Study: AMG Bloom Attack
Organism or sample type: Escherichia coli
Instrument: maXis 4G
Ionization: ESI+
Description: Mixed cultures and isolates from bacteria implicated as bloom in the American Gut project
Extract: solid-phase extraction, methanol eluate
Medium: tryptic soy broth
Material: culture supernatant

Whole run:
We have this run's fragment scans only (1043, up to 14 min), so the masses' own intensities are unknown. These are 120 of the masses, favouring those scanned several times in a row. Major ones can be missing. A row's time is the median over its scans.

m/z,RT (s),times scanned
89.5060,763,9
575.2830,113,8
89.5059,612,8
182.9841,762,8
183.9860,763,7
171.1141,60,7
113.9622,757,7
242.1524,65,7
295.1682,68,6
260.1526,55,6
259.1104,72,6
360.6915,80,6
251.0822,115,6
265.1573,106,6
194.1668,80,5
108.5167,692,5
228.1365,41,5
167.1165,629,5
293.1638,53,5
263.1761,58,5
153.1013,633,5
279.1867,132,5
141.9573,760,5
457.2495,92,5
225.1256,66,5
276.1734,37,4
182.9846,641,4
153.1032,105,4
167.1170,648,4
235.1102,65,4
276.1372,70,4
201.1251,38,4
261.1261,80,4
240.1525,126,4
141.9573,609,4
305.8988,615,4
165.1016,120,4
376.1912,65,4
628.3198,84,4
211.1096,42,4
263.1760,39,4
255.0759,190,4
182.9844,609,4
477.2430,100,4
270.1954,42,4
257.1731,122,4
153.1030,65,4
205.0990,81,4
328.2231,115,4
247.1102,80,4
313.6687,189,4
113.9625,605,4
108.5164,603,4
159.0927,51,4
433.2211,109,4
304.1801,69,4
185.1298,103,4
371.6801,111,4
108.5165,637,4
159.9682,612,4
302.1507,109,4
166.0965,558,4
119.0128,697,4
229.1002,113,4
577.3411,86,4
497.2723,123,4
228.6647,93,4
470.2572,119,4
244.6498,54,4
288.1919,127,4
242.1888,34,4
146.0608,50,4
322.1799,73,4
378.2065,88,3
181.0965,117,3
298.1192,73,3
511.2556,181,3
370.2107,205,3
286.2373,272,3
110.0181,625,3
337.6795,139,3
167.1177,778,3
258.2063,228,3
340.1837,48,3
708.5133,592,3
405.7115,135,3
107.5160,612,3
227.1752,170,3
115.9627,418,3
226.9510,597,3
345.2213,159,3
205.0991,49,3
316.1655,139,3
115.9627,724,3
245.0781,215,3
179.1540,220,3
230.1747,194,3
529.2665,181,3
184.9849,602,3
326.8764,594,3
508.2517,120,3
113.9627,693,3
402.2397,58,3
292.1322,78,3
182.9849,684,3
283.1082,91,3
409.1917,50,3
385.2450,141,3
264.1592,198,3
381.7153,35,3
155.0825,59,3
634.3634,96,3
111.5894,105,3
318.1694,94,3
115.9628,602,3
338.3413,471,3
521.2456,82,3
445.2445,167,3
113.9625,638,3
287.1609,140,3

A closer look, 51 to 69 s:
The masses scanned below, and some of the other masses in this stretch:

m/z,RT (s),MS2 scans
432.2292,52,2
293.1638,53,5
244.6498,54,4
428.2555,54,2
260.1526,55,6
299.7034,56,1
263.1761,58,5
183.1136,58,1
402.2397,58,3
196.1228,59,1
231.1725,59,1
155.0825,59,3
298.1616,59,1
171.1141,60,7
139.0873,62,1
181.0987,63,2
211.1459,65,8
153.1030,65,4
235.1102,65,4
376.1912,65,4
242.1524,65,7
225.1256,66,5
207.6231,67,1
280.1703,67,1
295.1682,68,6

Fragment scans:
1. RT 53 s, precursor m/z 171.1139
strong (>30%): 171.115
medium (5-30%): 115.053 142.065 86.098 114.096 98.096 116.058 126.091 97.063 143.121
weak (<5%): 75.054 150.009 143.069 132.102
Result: Losses from the precursor: CH3NO to 126.091. By mass alone: 98.096 C6H12N+.

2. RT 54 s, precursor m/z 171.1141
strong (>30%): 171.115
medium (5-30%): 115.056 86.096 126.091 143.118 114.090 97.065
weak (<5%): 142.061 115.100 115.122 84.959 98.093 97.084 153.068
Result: Losses from the precursor: CO to 143.118, CH3NO to 126.091. By mass alone: 86.096 C5H12N+. Commonly read as 86.096 (leucine or isoleucine immonium), though other structures fit.

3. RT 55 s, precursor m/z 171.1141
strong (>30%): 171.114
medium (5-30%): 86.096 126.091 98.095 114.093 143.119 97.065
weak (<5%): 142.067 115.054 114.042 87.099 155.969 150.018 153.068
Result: Candidate ion formulas, none certain: C8H15N2O2+, score 0.16. Losses from the precursor: CO to 143.119, CH3NO to 126.091. By mass alone: 86.096 C5H12N+. Commonly read as 86.096 (leucine or isoleucine immonium), though other structures fit.

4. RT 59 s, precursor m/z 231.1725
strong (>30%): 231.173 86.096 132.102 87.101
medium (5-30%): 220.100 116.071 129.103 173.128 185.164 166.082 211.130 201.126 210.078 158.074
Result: Losses from the precursor: CH2O2 to 185.164. By mass alone: 129.103 C6H13N2O+, 116.071 C5H10NO2+.

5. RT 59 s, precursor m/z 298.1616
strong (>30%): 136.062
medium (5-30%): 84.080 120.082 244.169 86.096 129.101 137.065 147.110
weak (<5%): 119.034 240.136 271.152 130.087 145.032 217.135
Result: By mass alone: 86.096 C5H12N+, 84.080 C5H10N+. Commonly read as 84.080 (lysine or pipecolate immonium), though other structures fit.

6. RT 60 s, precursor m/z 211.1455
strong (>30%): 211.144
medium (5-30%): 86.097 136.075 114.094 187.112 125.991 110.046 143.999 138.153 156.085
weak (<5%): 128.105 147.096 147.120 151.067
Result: Tentative composition C11H19N2O2+. This scan alone may not settle the call.

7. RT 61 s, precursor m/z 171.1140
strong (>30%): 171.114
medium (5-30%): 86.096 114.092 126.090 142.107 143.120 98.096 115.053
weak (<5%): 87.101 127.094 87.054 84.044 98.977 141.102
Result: Candidate ion formulas, none certain: C8H15N2O2+, score 0.09. Losses from the precursor: CH2O to 141.102. By mass alone: 98.096 C6H12N+, 87.054 C3H7N2O+, 86.096 C5H12N+, 84.044 C4H6NO+. Commonly read as 86.096 (leucine or isoleucine immonium), though other structures fit.

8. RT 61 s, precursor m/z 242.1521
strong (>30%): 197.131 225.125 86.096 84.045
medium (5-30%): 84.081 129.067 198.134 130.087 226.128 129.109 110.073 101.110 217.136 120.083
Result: Ion formula C11H20N3O3+; adduct and structure open. This scan alone may not settle the call.

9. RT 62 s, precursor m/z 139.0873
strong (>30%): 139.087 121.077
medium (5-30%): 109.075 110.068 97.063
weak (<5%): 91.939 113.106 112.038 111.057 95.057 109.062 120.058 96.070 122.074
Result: C7H11N2O+; most likely C7H10N2O as [M+H]+. No structure assigned. This scan alone may not settle the call.
Structure candidates for C7H10N2O [M+H]+, most likely first:
- 2-(3-methylpyrazin-2-yl)ethanol, Cc1nccnc1CCO (0.27)
- 2-(6-methylpyrazin-2-yl)ethanol, Cc1cncc(CCO)n1 (0.19)
- 2-(5-methylpyrazin-2-yl)ethanol, Cc1cnc(CCO)cn1 (0.04)
- 3-(2-methyl-1H-imidazol-5-yl)prop-2-en-1-ol, Cc1ncc(C=CCO)[nH]1 (0.03)
- none of these (0.47)
Assigned peaks:
- 139.087: C7H11N2O+ (precursor)
- 121.077: C7H9N2+ (loss of H2O)
- 109.075: C6H9N2+ (loss of CH2O)
- 97.063: C6H9O+ (loss of CH2N2)

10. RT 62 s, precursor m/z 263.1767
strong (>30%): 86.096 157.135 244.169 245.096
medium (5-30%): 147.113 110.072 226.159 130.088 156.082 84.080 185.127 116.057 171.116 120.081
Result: Tentative composition C15H23N2O2+. This scan alone may not settle the call.

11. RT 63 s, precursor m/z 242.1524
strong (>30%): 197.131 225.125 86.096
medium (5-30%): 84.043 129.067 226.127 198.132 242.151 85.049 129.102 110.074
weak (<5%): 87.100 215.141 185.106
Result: Ion formula C11H20N3O3+; adduct and structure open. This scan alone may not settle the call.

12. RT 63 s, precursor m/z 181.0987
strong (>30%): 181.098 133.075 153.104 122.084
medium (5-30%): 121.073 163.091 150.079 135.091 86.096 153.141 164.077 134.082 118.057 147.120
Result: Ion formula C9H13N2O2+; adduct and structure open. This scan alone may not settle the call.
Assigned peaks:
- 181.098: C9H13N2O2+ (precursor)
- 135.091: C8H11N2+ (loss of CH2O2)
- 133.075: C8H9N2+ (loss of CH4O2)

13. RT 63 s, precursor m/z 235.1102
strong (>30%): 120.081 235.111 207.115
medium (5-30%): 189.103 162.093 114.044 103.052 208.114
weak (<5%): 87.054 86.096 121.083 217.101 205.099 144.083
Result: Candidate ion formulas, none certain: C9H19N2O3S+, score 0.48. Losses from the precursor: CO to 207.115, CH2O2 to 189.103.

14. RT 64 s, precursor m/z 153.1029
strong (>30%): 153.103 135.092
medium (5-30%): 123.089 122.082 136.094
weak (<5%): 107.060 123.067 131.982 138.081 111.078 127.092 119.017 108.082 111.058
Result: C8H13N2O+; most likely C8H12N2O as [M+H]+. No structure assigned. Likely class: Diazines. This scan alone may not settle the call.
Structure candidates for C8H12N2O [M+H]+, most likely first:
- 2-(3,6-dimethylpyrazin-2-yl)ethanol, Cc1cnc(C)c(CCO)n1 (0.18)
- Cc1cnc(CCO)c(C)n1 (in silico) (0.05)
- 2-(5,6-dimethylpyrazin-2-yl)ethanol, Cc1ncc(CCO)nc1C (0.03)
- none of these (0.74)
Assigned peaks:
- 153.103: C8H13N2O+ (precursor)
- 135.092: C8H11N2+ (loss of H2O)
- 108.082: C7H10N+ (loss of CH3NO)
- 107.060: C6H7N2+ (loss of C2H6O)

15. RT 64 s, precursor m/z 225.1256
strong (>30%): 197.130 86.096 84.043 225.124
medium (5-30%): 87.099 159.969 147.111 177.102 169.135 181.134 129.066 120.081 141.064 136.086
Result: Ion formula C11H17N2O3+; adduct and structure open. This scan alone may not settle the call.

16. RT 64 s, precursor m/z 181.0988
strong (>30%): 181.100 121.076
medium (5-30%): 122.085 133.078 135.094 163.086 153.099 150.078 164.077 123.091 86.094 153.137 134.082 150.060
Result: Losses from the precursor: H2O to 163.086, CH2O2 to 135.094, C2H4O2 to 121.076.

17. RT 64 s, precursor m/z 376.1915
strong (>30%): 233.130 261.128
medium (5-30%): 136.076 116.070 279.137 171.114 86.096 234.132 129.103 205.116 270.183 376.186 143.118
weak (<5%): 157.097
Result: [M+H]+ of C19H25N3O5; probably Pro-Tyr-Pro, O=C(NC(Cc1ccc(O)cc1)C(=O)N1CCCC1C(=O)O)C1CCCN1 or a near isomer.
Assigned peaks:
- 376.186: C19H26N3O5+ (precursor)
- 270.183: C18H24NO+
- 233.130: C18H17+
- 205.116: C8H17N2O4+
- 157.097: C7H13N2O2+
- 143.118: C7H15N2O+
- 136.076: C8H10NO+
- 129.103: C6H13N2O+
- 116.070: C5H10NO2+
- 86.096: C5H12N+

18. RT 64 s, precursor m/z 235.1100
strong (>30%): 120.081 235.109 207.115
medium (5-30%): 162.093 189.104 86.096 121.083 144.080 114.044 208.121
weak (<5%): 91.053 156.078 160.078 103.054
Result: [M+H]+ of C12H14N2O3; a weak lead is CYCLO(-PHE-SER), O=C1NC(Cc2ccccc2)C(=O)NC1CO or something close to it. Likely class: Carboxylic acids and derivatives. This scan alone may not settle the call.
Assigned peaks:
- 235.109: C12H15N2O3+ (precursor)
- 144.080: C10H10N+ (loss of C2H5NO3)
- 120.081: C8H10N+
- 91.053: C7H7+

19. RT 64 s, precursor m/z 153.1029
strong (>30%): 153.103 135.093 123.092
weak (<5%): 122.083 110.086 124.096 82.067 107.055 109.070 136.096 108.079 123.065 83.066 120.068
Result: Losses from the precursor: CH2O to 123.092. By mass alone: 123.092 C7H11N2+.

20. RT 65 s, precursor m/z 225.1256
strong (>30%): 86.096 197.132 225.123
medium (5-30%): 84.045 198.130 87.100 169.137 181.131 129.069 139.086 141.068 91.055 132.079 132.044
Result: Ion formula C11H17N2O3+; adduct and structure open. This scan alone may not settle the call.
Structure candidates for C11H18N2O4 [M+H-H2O]+, most likely first:
- PyroglutamylIsoleucine, CCC(C)C(NC(=O)C1CCC(=O)N1)C(=O)O (0.09)
- 3-(5-butan-2-yl-3,6-dioxopiperazin-2-yl)propanoic acid, CCC(C)C1NC(=O)C(CCC(=O)O)NC1=O (0.03)
- none of these (0.88)
Assigned peaks:
- 225.123: C11H17N2O3+ (precursor)
- 181.131: C10H17N2O+ (loss of CO2)
- 139.086: C7H11N2O+ (loss of C4H6O2)
- 132.079: C9H10N+ (loss of C2H7NO3)
- 132.044: C8H6NO+
- 129.069: C10H9+
- 91.055: C7H7+
- 86.096: C5H12N+
- 84.045: C4H6NO+

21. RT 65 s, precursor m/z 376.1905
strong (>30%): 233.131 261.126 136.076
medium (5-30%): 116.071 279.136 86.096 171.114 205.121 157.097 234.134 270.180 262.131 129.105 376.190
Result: [M+H]+ of C19H25N3O5; probably Pro-Tyr-Pro, O=C(NC(Cc1ccc(O)cc1)C(=O)N1CCCC1C(=O)O)C1CCCN1 or a near isomer.
Assigned peaks:
- 233.131: C18H17+
- 205.121: C13H17O2+
- 157.097: C7H13N2O2+
- 136.076: C8H10NO+
- 116.071: C5H10NO2+
- 86.096: C5H12N+

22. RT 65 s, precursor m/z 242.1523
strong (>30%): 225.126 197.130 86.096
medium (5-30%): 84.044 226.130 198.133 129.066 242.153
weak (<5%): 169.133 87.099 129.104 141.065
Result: Ion formula C11H20N3O3+; adduct and structure open. This scan alone may not settle the call.

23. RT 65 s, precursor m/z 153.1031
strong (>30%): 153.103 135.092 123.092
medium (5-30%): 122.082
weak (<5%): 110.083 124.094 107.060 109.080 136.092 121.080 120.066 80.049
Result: Candidate ion formulas, none certain: C8H13N2O+, score 0.90. If right, neutral C8H12N2O, [M+H]+. If C8H13N2O+: peaks explained: 135.092 C8H11N2+, 123.092 C7H11N2+, 107.060 C6H7N2+. Losses from the precursor: H2O to 135.092, CH2O to 123.092.

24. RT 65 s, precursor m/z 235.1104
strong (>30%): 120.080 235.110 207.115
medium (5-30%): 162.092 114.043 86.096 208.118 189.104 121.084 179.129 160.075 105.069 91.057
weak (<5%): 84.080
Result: Candidate ion formulas, none certain: C9H19N2O3S+, score 0.84. If right, neutral C9H18N2O3S, [M+H]+. If C9H19N2O3S+: peaks explained: 207.115 C8H19N2O2S+, 189.104 C8H17N2OS+, 120.080 C8H10N+, 105.069 C8H9+, 91.057 C4H11S+, 86.096 C5H12N+, 84.080 C5H10N+. Losses from the precursor: CO to 207.115, CH2O2 to 189.104.

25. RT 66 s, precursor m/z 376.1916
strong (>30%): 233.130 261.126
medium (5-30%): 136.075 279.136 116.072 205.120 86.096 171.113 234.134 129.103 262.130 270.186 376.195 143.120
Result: [M+H]+ of C19H25N3O5; a weak lead is Pro-Tyr-Pro, O=C(NC(Cc1ccc(O)cc1)C(=O)N1CCCC1C(=O)O)C1CCCN1 or something close to it.
Structure candidates for C19H25N3O5 [M+H]+, most likely first:
- Pro-Tyr-Pro, O=C(NC(Cc1ccc(O)cc1)C(=O)N1CCCC1C(=O)O)C1CCCN1 (0.17)
- none of these (0.83)
Assigned peaks:
- 270.186: C18H24NO+
- 233.130: C18H17+
- 205.120: C13H17O2+
- 171.113: C8H15N2O2+
- 136.075: C8H10NO+
- 129.103: C6H13N2O+
- 86.096: C5H12N+

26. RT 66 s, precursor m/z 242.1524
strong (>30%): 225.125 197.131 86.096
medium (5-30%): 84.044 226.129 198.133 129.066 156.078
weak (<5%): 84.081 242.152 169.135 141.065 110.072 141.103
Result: Ion formula C11H20N3O3+; adduct and structure open.

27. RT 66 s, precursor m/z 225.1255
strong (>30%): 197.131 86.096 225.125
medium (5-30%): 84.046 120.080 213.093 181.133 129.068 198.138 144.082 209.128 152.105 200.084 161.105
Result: Ion formula C11H17N2O3+; adduct and structure open. This scan alone may not settle the call.

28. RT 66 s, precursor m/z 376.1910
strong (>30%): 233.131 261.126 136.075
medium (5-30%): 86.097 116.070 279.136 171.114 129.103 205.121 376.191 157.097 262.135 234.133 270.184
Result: [M+H]+ of C19H25N3O5; a weak lead is Pro-Tyr-Pro, O=C(NC(Cc1ccc(O)cc1)C(=O)N1CCCC1C(=O)O)C1CCCN1 or something close to it.
Structure candidates for C19H25N3O5 [M+H]+, most likely first:
- Pro-Tyr-Pro, O=C(NC(Cc1ccc(O)cc1)C(=O)N1CCCC1C(=O)O)C1CCCN1 (0.17)
- none of these (0.83)
Assigned peaks:
- 270.184: C18H24NO+
- 262.135: C17H16N3+
- 233.131: C18H17+
- 205.121: C13H17O2+
- 157.097: C7H13N2O2+
- 136.075: C8H10NO+
- 129.103: C6H13N2O+
- 116.070: C5H10NO2+
- 86.097: C5H12N+

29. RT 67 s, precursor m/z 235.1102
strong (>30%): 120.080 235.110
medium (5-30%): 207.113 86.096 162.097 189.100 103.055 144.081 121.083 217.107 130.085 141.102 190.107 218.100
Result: Candidate ion formulas, none certain: C12H15N2O3+, score 0.16. Losses from the precursor: CO to 207.113. By mass alone: 86.096 C5H12N+. Commonly read as 86.096 (leucine or isoleucine immonium), though other structures fit.

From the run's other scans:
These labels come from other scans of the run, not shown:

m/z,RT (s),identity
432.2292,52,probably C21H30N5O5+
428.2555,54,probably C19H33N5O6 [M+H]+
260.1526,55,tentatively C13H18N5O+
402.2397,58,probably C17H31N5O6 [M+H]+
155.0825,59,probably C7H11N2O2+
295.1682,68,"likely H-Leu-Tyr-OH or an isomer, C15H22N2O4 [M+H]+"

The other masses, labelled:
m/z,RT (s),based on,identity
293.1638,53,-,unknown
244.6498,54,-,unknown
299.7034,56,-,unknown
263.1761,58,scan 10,tentatively C15H23N2O2+
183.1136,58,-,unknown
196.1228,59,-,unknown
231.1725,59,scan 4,unknown
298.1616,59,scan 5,unknown
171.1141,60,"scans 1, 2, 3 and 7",unknown
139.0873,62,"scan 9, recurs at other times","probably C7H10N2O [M+H]+ (perhaps background, or a peak's tail)"
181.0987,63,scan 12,probably C9H13N2O2+
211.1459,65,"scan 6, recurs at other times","tentatively C11H19N2O2+ (perhaps background, or a peak's tail)"
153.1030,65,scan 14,probably C8H12N2O [M+H]+
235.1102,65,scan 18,"tentatively CYCLO(-PHE-SER) or an isomer, C12H14N2O3 [M+H]+"
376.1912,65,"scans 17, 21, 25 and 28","likely Pro-Tyr-Pro or an isomer, C19H25N3O5 [M+H]+"
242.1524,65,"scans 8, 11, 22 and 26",probably C11H20N3O3+
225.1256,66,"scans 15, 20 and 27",probably C11H17N2O3+
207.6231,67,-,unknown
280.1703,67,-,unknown